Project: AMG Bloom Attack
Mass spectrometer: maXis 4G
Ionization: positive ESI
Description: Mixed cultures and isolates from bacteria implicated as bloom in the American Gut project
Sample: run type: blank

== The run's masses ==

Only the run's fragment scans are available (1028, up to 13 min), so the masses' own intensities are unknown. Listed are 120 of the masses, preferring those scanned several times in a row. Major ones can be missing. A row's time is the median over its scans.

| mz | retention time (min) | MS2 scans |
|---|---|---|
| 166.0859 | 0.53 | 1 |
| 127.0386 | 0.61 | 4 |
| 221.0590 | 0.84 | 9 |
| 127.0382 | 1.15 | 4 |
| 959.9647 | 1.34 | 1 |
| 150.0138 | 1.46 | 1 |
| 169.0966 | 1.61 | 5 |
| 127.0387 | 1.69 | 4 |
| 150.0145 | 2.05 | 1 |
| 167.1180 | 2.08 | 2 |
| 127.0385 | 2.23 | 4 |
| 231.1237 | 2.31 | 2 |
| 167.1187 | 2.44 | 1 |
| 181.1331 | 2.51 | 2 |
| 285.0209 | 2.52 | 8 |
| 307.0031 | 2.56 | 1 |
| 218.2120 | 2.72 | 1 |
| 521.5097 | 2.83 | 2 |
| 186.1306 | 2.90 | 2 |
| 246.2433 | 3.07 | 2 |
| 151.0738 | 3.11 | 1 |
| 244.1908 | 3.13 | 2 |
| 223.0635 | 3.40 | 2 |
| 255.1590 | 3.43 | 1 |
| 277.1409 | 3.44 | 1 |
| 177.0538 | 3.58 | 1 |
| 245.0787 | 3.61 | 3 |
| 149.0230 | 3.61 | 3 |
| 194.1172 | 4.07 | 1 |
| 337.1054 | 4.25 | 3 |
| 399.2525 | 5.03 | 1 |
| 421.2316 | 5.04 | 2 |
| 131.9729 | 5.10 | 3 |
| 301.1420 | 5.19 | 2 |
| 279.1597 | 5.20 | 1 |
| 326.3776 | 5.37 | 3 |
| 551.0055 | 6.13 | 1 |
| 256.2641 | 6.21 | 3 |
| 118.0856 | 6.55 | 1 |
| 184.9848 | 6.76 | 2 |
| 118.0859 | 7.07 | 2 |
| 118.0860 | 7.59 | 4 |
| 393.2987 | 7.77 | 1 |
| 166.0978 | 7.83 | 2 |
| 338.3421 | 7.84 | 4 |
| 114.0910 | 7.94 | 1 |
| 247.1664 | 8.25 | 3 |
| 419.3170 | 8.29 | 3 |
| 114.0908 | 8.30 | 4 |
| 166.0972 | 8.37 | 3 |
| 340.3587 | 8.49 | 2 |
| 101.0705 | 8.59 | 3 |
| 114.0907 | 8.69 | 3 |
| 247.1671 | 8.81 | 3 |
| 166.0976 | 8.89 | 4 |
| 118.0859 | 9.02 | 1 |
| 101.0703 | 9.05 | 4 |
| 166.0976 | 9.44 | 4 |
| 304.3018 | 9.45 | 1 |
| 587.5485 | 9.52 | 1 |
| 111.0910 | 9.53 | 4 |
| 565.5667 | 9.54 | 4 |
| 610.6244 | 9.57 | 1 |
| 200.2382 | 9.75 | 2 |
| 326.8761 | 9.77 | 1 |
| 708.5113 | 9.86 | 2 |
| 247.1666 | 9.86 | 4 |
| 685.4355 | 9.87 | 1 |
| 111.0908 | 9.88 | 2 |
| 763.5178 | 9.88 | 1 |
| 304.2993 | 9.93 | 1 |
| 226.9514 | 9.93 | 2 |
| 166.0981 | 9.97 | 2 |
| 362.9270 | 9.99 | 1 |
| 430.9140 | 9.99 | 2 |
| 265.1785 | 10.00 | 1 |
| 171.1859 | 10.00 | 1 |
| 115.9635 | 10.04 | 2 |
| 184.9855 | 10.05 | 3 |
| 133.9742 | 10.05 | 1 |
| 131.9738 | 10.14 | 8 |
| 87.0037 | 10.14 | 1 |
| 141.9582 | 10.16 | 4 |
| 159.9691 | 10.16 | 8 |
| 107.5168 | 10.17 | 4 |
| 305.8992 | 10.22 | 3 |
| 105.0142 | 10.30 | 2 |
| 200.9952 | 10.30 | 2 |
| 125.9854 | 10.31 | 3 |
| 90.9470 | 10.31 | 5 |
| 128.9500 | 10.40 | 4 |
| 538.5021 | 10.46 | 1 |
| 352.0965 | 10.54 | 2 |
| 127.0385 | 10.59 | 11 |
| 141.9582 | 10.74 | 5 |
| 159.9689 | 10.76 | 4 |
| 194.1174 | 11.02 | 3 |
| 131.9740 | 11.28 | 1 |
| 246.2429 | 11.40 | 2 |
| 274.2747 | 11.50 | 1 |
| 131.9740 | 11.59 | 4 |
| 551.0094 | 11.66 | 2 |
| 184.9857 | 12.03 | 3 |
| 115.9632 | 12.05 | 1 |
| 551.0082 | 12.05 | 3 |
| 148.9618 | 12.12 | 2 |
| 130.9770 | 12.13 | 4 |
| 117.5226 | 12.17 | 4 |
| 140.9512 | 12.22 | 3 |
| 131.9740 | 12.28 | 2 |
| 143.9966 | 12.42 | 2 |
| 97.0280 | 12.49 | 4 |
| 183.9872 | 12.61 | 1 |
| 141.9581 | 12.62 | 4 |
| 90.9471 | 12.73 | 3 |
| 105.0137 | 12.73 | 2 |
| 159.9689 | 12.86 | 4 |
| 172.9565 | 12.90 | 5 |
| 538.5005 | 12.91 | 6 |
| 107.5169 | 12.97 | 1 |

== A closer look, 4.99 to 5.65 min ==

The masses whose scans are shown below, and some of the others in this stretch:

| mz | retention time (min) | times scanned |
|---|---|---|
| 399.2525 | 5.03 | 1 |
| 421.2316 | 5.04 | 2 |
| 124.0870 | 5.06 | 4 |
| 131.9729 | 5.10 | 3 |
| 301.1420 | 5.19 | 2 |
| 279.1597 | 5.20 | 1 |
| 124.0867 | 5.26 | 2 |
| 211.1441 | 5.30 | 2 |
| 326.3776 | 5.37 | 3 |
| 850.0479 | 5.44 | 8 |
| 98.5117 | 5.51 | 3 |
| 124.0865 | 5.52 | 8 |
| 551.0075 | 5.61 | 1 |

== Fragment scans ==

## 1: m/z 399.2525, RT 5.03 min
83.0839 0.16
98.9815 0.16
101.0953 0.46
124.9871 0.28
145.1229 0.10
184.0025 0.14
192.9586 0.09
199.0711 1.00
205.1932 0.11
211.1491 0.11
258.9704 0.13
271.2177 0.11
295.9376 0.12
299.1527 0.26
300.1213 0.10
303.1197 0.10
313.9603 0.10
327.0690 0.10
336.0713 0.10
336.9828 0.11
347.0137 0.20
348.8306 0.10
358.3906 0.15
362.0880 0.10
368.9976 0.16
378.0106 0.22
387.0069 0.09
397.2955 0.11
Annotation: [M+H]+ of C18H39O7P; best candidate, uncertain: Tri(butoxyethyl)phosphate, CCCCOCCOP(=O)(OCCOCCCC)OCCOCCCC.

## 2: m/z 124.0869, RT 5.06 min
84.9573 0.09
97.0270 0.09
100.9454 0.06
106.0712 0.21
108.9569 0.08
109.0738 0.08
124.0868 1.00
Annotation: Tentative composition C6H10N3+. This scan alone may not settle the call.

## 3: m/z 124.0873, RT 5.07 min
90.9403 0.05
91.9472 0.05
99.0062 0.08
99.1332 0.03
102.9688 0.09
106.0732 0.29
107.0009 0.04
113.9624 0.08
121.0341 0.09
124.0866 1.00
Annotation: Tentative composition C6H10N3+. This scan alone may not settle the call.

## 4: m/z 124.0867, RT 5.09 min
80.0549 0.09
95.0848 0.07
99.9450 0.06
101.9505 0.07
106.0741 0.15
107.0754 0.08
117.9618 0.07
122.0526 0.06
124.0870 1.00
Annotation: Tentative composition C6H10N3+.

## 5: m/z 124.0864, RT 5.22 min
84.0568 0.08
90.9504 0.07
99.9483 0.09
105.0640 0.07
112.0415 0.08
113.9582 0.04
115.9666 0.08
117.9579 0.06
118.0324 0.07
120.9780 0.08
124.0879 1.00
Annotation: Tentative composition C6H10N3+. This scan alone may not settle the call.

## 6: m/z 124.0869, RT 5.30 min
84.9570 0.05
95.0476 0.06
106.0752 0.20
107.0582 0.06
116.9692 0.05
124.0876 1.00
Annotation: C6H10N3+; most likely C6H9N3 as [M+H]+. No structure assigned.

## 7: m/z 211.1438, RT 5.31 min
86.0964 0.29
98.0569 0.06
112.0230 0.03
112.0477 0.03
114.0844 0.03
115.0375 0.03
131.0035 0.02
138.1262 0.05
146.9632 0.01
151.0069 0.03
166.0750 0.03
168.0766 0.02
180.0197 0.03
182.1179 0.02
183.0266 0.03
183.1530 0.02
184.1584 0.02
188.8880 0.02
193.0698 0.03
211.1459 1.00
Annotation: C11H19N2O2+; most likely C11H18N2O2 as [M+H]+. No structure assigned. Estimated probability 0.72.
Ranked candidates for C11H18N2O2 [M+H]+:
- Cyclo(proline-leucine), CC(C)CC1NC(=O)C2CCCN2C1=O, p=0.16
- something else, p=0.84

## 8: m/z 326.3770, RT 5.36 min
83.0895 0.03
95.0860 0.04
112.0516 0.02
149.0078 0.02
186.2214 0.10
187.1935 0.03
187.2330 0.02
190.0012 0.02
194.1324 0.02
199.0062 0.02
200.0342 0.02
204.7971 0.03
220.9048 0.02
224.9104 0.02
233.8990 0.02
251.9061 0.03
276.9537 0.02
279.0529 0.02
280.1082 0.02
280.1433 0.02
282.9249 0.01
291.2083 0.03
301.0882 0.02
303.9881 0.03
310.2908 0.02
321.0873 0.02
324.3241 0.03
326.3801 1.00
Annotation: Tentatively Didecyl-dimethylammonium, CCCCCCCCCC[N+](C)(C)CCCCCCCCCC or a related isomer (C22H48N, [M]+).

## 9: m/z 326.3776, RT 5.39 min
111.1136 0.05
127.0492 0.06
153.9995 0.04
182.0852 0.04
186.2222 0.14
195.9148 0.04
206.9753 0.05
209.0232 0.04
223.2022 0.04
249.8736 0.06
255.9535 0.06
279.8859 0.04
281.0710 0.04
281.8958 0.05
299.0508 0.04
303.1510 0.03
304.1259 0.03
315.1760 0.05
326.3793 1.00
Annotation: Tentative composition C22H48N+.

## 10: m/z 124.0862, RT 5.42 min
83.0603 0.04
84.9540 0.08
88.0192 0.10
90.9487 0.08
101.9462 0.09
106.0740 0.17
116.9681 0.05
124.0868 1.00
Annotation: Tentative composition C6H10N3+. This scan alone may not settle the call.

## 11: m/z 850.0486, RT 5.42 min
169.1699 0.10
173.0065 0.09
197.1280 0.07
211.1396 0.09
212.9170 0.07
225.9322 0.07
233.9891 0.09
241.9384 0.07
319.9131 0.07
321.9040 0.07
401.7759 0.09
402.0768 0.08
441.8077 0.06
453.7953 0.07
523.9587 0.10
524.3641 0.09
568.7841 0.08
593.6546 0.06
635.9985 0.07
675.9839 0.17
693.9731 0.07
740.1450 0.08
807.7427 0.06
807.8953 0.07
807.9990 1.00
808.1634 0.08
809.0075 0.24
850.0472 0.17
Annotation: Neutral losses: C3H6 to 807.9990. No formula scored well. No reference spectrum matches.

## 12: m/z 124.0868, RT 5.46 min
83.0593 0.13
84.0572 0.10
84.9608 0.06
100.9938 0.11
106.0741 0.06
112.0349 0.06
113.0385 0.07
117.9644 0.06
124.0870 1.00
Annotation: The ion is C6H10N3+.

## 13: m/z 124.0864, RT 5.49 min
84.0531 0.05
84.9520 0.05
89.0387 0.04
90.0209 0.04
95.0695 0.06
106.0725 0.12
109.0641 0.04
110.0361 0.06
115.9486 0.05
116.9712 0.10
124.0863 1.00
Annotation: The ion is C6H10N3+. This scan alone may not settle the call.

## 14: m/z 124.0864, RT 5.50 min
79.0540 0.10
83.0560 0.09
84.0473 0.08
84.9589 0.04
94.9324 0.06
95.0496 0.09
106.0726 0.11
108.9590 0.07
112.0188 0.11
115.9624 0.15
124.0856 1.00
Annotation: Tentative composition C6H10N3+. This scan alone may not settle the call.

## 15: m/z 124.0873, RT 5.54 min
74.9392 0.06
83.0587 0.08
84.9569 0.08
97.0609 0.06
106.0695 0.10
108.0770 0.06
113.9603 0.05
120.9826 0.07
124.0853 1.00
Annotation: The ion is C6H10N3+. This scan alone may not settle the call.

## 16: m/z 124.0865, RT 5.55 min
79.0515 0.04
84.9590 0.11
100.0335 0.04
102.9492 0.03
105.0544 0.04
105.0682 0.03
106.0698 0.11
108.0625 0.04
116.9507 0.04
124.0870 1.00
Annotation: The ion is C6H10N3+. This scan alone may not settle the call.

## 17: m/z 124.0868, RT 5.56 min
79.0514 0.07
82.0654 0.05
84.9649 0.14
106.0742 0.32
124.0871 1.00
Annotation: Tentative composition C6H10N3+. This scan alone may not settle the call.

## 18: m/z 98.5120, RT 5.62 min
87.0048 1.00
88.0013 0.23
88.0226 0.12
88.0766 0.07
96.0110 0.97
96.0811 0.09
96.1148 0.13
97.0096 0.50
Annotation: No formula scored well. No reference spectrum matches.

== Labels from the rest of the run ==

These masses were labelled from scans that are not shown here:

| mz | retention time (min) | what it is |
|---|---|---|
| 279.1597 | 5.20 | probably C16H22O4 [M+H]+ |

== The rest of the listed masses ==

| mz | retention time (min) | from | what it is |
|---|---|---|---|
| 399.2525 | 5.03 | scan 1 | tentatively Tri(butoxyethyl)phosphate, C18H39O7P [M+H]+, usually a lab contaminant |
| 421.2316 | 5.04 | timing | probably [M+Na]+ of the molecule that gives 399.2525 (tentatively Tri(butoxyethyl)phosphate), usually a lab contaminant |
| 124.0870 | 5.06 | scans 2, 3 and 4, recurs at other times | tentatively C6H10N3+ (perhaps background, or a peak's tail) |
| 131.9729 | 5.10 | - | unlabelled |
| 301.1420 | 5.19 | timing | probably [M+Na]+ of the molecule that gives 279.1597 (C16H22O4) |
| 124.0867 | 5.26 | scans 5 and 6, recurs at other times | probably C6H9N3 [M+H]+ (perhaps background, or a peak's tail) |
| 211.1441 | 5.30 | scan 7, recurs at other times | probably C11H18N2O2 [M+H]+ (perhaps background, or a peak's tail) |
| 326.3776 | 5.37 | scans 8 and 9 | tentatively Didecyl-dimethylammonium or an isomer, C22H48N [M]+, usually a lab contaminant |
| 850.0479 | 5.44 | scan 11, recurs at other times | unlabelled (perhaps background, or a peak's tail) |
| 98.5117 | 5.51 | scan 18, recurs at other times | unlabelled (perhaps background, or a peak's tail) |
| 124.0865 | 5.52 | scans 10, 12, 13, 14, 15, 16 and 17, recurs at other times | tentatively C6H10N3+ (perhaps background, or a peak's tail) |
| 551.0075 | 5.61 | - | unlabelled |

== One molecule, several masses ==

- At 5.03 min, 2 masses probably come from one molecule, tentatively Tri(butoxyethyl)phosphate (C18H39O7P), usually a lab contaminant: 399.2525 [M+H]+ and 421.2316 [M+Na]+.
- At 5.20 min, 2 masses probably come from one molecule, C16H22O4: 279.1597 [M+H]+ and 301.1420 [M+Na]+.